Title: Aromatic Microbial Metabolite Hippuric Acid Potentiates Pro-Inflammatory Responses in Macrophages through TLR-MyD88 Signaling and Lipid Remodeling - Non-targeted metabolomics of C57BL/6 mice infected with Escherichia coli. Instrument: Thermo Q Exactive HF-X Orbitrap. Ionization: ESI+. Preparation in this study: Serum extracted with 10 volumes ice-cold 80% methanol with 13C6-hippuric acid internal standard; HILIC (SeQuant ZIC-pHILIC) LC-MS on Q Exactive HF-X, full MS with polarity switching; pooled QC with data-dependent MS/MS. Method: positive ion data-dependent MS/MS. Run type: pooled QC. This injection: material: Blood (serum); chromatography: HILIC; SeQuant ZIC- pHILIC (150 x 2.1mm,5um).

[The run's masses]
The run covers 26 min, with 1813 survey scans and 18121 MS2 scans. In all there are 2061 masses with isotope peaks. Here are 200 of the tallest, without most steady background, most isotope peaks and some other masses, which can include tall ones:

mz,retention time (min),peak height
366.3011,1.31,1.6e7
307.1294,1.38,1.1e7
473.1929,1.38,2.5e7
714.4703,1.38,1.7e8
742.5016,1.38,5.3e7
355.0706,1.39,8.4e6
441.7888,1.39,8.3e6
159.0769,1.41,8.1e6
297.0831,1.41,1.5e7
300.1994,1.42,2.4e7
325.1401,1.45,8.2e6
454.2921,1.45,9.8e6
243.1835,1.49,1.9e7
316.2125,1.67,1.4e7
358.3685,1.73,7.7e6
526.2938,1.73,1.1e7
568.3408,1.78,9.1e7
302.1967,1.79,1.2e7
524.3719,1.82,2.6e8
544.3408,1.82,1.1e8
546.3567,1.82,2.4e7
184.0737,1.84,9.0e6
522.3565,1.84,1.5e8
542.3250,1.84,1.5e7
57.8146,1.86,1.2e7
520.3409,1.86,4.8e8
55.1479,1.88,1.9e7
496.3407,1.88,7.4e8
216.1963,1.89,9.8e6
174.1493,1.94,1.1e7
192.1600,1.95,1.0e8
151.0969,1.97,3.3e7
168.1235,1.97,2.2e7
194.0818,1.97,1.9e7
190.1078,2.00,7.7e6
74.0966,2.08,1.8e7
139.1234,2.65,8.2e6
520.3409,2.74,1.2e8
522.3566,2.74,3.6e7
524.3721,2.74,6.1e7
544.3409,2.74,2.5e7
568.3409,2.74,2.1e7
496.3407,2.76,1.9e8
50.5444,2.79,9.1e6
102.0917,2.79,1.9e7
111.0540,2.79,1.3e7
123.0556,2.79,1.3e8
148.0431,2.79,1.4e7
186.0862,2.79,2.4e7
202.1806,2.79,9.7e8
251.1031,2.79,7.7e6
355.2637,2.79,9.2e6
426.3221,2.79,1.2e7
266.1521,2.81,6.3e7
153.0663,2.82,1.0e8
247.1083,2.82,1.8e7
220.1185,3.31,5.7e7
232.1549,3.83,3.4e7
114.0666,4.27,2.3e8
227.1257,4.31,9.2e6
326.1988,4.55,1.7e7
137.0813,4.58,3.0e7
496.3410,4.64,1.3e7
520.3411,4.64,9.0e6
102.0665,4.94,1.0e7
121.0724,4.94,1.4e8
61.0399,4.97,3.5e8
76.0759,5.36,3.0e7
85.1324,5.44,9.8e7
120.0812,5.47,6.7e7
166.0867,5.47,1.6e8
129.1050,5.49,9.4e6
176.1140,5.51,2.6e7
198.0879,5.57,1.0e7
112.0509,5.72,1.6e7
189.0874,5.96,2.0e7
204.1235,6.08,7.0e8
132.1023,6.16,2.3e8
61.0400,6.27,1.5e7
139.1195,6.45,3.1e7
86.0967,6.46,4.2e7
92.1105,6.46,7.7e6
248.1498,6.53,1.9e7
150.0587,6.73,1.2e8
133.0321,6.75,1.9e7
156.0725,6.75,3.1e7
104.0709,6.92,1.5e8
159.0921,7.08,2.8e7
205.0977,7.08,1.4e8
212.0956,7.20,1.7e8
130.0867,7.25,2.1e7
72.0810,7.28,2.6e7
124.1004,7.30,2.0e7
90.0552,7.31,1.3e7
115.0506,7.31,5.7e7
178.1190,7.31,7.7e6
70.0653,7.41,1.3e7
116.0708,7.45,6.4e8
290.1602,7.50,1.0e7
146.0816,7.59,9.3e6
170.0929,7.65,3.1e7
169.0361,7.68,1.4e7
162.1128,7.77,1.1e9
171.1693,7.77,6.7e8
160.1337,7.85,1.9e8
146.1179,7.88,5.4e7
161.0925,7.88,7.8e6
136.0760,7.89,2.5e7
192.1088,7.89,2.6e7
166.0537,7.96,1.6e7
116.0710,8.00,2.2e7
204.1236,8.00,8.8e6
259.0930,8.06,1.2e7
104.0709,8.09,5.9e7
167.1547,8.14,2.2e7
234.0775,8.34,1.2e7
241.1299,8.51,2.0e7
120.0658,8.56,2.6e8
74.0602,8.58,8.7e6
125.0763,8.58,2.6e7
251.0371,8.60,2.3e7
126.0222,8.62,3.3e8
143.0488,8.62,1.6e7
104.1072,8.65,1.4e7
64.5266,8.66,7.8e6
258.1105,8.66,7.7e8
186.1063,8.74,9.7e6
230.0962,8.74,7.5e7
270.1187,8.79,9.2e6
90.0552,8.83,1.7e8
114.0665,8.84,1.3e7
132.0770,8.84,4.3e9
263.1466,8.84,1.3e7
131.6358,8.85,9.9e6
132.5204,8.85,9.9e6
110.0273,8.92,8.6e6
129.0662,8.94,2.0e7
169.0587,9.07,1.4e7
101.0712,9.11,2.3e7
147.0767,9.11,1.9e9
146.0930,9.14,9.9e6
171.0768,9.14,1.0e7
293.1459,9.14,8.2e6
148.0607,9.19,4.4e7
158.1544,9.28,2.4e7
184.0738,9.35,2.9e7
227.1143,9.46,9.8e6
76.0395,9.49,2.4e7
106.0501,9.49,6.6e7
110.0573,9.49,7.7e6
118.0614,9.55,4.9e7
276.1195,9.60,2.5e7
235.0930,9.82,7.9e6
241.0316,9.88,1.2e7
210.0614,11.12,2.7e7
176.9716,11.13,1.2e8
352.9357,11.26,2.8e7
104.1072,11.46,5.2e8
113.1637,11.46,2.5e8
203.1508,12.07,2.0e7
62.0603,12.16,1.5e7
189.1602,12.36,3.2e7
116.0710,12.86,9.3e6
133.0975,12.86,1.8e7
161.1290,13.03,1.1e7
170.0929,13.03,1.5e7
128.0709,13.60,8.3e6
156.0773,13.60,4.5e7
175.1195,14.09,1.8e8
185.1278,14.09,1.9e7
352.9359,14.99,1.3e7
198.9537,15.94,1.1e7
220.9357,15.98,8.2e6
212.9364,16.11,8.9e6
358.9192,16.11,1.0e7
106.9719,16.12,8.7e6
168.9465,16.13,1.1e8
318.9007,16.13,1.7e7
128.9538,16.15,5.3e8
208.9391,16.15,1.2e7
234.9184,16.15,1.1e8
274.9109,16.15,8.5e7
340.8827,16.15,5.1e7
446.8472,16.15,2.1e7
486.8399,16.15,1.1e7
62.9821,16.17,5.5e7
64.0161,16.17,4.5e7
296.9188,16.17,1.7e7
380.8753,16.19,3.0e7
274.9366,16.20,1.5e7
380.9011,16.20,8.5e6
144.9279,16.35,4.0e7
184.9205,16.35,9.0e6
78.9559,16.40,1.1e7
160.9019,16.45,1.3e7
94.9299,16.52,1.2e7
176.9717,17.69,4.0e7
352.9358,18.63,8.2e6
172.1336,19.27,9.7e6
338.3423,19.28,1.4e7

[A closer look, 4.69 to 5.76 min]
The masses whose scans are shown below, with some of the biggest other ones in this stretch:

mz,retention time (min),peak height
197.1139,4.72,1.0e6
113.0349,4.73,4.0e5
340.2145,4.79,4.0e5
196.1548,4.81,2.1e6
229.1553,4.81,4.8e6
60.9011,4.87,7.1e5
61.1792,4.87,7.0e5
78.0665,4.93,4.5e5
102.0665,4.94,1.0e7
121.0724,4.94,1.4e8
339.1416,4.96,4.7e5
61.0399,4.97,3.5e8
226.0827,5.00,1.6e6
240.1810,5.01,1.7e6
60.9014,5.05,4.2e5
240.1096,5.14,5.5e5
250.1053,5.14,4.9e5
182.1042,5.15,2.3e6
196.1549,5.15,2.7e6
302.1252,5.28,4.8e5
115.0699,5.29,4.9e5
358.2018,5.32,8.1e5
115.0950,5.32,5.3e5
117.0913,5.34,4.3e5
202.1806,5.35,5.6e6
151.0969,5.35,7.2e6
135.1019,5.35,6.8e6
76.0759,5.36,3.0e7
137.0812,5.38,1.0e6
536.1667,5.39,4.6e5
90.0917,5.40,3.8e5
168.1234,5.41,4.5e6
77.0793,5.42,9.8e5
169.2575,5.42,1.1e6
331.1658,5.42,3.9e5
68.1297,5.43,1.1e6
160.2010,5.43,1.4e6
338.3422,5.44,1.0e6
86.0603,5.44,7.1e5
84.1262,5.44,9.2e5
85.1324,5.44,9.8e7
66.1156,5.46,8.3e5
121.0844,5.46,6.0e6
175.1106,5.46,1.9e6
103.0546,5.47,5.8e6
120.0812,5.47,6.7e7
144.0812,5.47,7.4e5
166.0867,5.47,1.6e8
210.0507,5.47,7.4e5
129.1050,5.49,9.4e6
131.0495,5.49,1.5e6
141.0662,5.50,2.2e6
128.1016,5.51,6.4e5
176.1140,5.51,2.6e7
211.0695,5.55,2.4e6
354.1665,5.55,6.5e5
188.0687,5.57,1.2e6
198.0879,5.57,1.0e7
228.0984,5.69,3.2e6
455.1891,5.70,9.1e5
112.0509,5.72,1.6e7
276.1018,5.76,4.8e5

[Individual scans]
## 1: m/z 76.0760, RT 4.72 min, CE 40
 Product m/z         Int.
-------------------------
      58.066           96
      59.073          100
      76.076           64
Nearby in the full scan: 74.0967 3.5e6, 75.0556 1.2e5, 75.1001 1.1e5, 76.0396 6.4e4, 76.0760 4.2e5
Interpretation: [M+H]+ of C3H9NO, probably Trimethylamine N-oxide, C[N+](C)(C)[O-]. Estimated probability 0.84. Likely class: Organonitrogen compounds. A better scan would help confirm this.
Possible structures for C3H9NO [M+H]+ (probability): Trimethylamine N-oxide, C[N+](C)(C)[O-], p=84% | other, p=16%
Assigned peaks: 58.066: C3H8N+ | 76.076: C3H10NO+ (precursor)

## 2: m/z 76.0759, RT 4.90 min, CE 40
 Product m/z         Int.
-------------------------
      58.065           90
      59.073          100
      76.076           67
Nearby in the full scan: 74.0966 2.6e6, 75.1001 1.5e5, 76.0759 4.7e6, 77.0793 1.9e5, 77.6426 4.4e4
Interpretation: Best structure, with high confidence: Trimethylamine N-oxide, C[N+](C)(C)[O-] (C3H9NO, [M+H]+). Estimated probability 0.90. Likely class: Organonitrogen compounds.
Possible structures for C3H9NO [M+H]+ (probability): Trimethylamine N-oxide, C[N+](C)(C)[O-], p=90% | other, p=10%
Assigned peaks: 58.065: C3H8N+ | 76.076: C3H10NO+ (precursor)

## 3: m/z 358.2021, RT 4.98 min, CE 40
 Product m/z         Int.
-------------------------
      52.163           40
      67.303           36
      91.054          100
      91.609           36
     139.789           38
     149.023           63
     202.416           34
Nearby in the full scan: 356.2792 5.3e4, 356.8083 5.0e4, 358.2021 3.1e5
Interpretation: The ion is C21H28NO4+.

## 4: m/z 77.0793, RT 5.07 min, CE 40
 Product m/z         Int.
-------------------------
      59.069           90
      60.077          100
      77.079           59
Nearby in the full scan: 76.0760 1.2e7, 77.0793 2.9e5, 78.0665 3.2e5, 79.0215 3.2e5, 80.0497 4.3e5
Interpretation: The ion is C3H10NO+. What was isolated is the M+1 isotope of that ion.

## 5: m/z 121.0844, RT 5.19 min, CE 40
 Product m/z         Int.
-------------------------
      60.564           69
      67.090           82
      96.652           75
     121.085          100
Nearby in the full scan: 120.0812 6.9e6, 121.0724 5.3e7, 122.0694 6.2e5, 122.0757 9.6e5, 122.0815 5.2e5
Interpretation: The ion is C8H10N+. What was isolated is the M+1 isotope of that ion. The spectrum may be mixed.

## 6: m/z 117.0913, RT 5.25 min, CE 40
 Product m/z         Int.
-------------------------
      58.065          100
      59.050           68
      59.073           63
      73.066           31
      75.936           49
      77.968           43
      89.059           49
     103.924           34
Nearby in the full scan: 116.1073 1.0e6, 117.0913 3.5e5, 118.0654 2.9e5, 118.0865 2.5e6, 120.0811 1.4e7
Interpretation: Tentative composition C6H13O2+.

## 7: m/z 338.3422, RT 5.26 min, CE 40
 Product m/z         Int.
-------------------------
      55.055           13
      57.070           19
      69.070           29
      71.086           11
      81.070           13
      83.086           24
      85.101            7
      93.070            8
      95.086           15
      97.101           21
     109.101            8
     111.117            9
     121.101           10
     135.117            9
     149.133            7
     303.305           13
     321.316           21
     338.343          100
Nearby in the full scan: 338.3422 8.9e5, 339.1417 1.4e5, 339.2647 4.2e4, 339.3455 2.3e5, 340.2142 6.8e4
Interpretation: Likely formula C22H43NO ([M+H]+, ion C22H44NO+). Estimated probability 0.94. Likely class: Fatty Acyls.
Assigned peaks: 55.055: C4H7+ | 57.070: C4H9+ | 69.070: C5H9+ | 71.086: C5H11+ | 81.070: C6H9+ | 83.086: C6H11+ | 85.101: C6H13+ | 93.070: C7H9+ | 95.086: C7H11+ | 97.101: C7H13+ | 109.101: C8H13+ | 111.117: C8H15+ | 121.101: C9H13+ | 135.117: C10H15+ | 149.133: C11H17+ | 303.305: C22H39+ | 321.316: C22H41O+ | 338.343: C22H44NO+ (precursor)

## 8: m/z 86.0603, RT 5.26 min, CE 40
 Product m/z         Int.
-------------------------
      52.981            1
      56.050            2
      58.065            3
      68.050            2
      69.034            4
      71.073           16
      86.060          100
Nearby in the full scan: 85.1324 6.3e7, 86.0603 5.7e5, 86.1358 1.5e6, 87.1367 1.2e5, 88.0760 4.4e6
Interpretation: Likely formula C4H7NO ([M+H]+, ion C4H8NO+). The spectrum may be mixed.

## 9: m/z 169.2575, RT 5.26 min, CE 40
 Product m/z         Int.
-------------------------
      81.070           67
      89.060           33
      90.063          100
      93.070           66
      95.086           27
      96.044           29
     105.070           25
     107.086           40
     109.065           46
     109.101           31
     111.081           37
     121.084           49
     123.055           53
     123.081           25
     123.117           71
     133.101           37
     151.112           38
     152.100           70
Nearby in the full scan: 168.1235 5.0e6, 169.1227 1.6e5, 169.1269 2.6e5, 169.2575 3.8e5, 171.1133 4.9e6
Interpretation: No annotation. The spectrum may be mixed.

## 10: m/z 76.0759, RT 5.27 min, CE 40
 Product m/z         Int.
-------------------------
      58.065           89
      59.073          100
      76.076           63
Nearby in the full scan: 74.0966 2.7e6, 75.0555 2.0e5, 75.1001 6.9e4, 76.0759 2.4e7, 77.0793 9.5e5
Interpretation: Best structure, with high confidence: Trimethylamine N-oxide, C[N+](C)(C)[O-] (C3H9NO, [M+H]+). Estimated probability 0.90. Likely class: Organonitrogen compounds.
Possible structures for C3H9NO [M+H]+ (probability): Trimethylamine N-oxide, C[N+](C)(C)[O-], p=90% | other, p=10%
Assigned peaks: 58.065: C3H8N+ | 76.076: C3H10NO+ (precursor)

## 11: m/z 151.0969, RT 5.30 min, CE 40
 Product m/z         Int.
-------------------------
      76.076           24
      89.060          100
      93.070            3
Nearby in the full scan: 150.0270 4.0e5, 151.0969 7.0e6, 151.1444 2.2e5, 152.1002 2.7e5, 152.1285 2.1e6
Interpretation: Likely formula C6H14O4 ([M+H]+, ion C6H15O4+). Estimated probability 0.77.
Possible structures for C6H14O4 [M+H]+ (probability): Triethylene glycol, OCCOCCOCCO, p=41% | other, p=59%
Assigned peaks: 89.060: C4H9O2+

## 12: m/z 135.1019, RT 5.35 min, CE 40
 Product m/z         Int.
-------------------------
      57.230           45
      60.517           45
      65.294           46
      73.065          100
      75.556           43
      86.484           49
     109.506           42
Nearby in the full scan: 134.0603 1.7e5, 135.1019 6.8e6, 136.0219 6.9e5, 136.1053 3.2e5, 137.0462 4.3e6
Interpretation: The ion is C6H15O3+. A better scan would help confirm this. Some main peaks are unassigned, so the spectrum may be mixed.

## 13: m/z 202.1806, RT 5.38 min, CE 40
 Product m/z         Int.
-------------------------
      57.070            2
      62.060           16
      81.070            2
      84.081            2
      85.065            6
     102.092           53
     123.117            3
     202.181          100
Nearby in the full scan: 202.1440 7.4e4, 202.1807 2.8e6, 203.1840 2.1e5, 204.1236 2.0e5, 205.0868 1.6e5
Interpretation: [M+H]+, C11H23NO2, CC1(C)CC(O)CC(C)(C)N1CCO, 4-Hydroxy-1-(2-hydroxyethyl)-2,2,6,6-tetramethylpiperidine [level 2].
Assigned peaks: 62.060: C2H8NO+ | 81.070: C6H9+ | 84.081: C5H10N+ tetrahydropyridinium (piperidine type) | 85.065: C5H9O+ | 102.092: C5H12NO+ | 123.117: C9H15+ | 202.181: C11H24NO2+ (precursor)

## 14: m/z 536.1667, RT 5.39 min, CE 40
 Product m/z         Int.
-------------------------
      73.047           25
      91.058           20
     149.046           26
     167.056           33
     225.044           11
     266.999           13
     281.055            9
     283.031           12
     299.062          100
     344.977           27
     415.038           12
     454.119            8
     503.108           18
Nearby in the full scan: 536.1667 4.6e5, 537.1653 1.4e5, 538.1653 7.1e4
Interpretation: Reads as siloxane background ion. Estimated probability 0.95.

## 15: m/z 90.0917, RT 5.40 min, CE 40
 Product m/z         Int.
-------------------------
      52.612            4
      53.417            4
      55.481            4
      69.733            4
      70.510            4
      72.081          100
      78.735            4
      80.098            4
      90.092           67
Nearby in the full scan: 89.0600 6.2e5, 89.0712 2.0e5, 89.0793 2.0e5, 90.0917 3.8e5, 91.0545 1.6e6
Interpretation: [M+H]+ of C4H11NO, probably Dimethylethanolamine, CN(C)CCO. Estimated probability 0.72. Likely class: Organonitrogen compounds. A better scan would help confirm this.
Possible structures for C4H11NO [M+H]+ (probability): Dimethylethanolamine, CN(C)CCO, p=72% | other, p=28%
Assigned peaks: 72.081: C4H10N+ | 90.092: C4H12NO+ (precursor)

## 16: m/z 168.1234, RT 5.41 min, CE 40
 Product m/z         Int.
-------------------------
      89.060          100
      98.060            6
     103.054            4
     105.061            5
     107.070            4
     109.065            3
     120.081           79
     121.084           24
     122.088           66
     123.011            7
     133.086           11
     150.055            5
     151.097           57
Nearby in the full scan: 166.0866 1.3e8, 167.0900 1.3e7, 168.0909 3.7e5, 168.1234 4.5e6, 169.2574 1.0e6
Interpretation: [M+NH4]+ of C6H14O4, probably Triethylene glycol, OCCOCCOCCO.

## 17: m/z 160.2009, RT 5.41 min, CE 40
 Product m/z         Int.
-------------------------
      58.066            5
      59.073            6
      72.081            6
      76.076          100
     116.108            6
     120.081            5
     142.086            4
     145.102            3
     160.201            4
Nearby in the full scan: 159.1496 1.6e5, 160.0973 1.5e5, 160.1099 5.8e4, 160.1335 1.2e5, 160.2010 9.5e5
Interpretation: Not annotated.

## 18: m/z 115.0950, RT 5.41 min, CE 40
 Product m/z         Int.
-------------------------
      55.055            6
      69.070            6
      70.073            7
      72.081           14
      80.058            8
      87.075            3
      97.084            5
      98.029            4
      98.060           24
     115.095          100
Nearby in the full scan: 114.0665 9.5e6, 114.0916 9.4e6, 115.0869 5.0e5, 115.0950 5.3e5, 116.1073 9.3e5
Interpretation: Losses from the precursor: H2O + NH3 to 80.058. The spectrum may be mixed.

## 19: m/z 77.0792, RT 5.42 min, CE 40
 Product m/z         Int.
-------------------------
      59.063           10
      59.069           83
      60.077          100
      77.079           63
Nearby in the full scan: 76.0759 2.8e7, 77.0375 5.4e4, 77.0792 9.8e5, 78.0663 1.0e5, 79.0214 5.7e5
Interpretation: The ion is C3H10NO+. What was isolated is the M+1 isotope of that ion.

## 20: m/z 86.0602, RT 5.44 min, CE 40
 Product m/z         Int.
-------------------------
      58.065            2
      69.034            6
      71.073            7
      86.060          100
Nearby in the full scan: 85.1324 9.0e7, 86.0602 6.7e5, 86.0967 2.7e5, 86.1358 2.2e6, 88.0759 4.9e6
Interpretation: Likely formula C4H7NO ([M+H]+, ion C4H8NO+). Estimated probability 0.97. The spectrum may be mixed.
Possible structures for C4H7NO [M+H]+ (probability): 2-Pyrrolidinone, OC1=NCCC1, p=15% | other, p=85%
Assigned peaks: 58.065: C3H8N+ | 69.034: C4H5O+ | 86.060: C4H8NO+ (precursor)

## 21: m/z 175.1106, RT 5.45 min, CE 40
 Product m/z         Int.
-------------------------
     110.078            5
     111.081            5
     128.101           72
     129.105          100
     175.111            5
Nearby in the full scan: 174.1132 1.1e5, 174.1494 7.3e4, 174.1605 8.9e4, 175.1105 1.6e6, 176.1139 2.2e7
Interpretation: Losses from the precursor: CH2O2 to 129.105. By mass alone: 111.081 C7H11O+.

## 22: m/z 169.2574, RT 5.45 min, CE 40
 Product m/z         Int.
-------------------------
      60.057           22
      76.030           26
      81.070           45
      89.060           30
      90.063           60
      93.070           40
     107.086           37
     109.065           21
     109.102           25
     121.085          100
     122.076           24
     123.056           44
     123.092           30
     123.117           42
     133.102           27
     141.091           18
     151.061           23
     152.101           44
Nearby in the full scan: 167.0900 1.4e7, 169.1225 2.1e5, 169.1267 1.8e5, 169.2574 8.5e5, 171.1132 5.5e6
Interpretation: No annotation.

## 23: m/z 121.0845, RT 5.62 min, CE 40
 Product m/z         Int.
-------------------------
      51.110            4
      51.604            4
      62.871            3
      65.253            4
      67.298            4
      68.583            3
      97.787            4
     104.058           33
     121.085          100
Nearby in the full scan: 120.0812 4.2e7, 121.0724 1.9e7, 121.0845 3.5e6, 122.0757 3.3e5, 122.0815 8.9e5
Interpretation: The ion is C8H10N+. What was isolated is the M+1 isotope of that ion. The spectrum may be mixed.

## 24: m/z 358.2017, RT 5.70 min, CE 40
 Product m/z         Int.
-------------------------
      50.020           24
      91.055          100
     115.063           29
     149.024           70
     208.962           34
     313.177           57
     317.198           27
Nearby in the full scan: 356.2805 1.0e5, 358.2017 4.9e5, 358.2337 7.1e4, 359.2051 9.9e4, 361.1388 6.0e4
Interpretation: Tentative composition C21H28NO4+. Estimated probability 0.67. Likely class: Benzene and substituted derivatives.
Assigned peaks: 91.055: C7H7+ | 149.024: C8H5O3+

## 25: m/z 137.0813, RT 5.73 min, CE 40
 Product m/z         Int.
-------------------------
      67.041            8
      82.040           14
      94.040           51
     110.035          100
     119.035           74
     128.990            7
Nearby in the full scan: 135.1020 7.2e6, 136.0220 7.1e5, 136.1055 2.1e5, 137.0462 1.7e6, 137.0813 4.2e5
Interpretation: Tentative composition C5H13O4+. The spectrum may be mixed.

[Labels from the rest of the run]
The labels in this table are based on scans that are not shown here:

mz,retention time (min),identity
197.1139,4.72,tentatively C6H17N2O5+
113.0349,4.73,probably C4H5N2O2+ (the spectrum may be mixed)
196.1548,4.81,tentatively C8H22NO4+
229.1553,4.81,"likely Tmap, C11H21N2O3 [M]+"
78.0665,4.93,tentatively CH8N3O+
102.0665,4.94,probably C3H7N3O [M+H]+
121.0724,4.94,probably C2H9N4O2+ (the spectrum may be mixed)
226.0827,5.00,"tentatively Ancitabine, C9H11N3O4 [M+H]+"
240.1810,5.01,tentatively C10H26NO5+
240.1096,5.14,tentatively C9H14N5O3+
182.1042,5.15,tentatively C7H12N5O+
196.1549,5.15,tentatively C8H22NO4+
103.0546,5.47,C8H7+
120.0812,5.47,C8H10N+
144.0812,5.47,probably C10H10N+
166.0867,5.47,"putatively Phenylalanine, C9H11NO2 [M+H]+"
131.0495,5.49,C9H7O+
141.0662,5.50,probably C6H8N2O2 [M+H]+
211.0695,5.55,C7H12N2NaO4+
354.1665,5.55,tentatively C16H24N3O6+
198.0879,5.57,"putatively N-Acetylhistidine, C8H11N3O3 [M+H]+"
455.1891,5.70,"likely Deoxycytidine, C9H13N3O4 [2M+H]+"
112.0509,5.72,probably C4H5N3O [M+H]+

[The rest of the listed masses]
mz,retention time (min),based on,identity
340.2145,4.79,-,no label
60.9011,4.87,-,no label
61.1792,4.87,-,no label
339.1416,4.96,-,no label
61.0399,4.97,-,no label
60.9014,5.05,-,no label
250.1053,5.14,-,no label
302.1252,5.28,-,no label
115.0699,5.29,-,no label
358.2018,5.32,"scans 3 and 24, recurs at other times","probably C21H28NO4+ (perhaps background, or a peak's tail)"
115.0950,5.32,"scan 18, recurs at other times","no label (perhaps background, or a peak's tail)"
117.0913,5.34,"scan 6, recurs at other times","tentatively C6H13O2+ (perhaps background, or a peak's tail)"
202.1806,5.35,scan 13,"putatively 4-Hydroxy-1-(2-hydroxyethyl)-2,2,6,6-tetramethylpiperidine, C11H23NO2 [M+H]+, usually a lab contaminant"
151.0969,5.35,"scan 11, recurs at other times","probably C6H14O4 [M+H]+ (perhaps background, or a peak's tail)"
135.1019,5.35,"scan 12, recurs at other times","probably C6H15O3+ (the spectrum may be mixed) (perhaps background, or a peak's tail)"
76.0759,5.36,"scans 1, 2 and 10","likely Trimethylamine N-oxide, C3H9NO [M+H]+"
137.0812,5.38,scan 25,tentatively C5H13O4+ (the spectrum may be mixed)
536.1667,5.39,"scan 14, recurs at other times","probably a siloxane background ion (perhaps background, or a peak's tail)"
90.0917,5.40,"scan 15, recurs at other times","likely Dimethylethanolamine, C4H11NO [M+H]+ (perhaps background, or a peak's tail)"
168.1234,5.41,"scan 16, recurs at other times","likely Triethylene glycol, C6H14O4 [M+NH4]+, usually a lab contaminant (perhaps background, or a peak's tail)"
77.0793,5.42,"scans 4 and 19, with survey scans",probably an isotope peak of 76.0759
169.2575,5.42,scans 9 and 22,no label
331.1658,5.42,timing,probably [2M+H]+ of the molecule that gives 166.0867 (putatively Phenylalanine)
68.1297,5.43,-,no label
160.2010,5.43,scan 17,no label
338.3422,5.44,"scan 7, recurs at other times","probably C22H43NO [M+H]+ (perhaps background, or a peak's tail)"
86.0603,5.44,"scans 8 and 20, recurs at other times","probably C4H7NO [M+H]+ (the spectrum may be mixed) (perhaps background, or a peak's tail)"
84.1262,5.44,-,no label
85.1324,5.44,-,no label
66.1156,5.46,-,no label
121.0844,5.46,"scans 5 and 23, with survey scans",probably an isotope peak of 120.0812
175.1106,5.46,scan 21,no label
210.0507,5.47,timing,probably [M+2Na-H]+ of the molecule that gives 166.0867 (putatively Phenylalanine)
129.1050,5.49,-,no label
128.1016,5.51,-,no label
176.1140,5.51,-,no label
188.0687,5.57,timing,probably [M+Na]+ of the molecule that gives 166.0867 (putatively Phenylalanine)
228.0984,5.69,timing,probably [M+H]+ of the molecule that gives 455.1891 (likely Deoxycytidine)
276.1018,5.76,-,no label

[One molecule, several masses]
- At 5.47 min, 4 masses probably come from one molecule, putatively Phenylalanine (C9H11NO2): 166.0867 [M+H]+, 188.0687 [M+Na]+, 210.0507 [M+2Na-H]+ and 331.1658 [2M+H]+.
- At 5.70 min, 2 masses probably come from one molecule, likely Deoxycytidine (C9H13N3O4): 455.1891 [2M+H]+ and 228.0984 [M+H]+.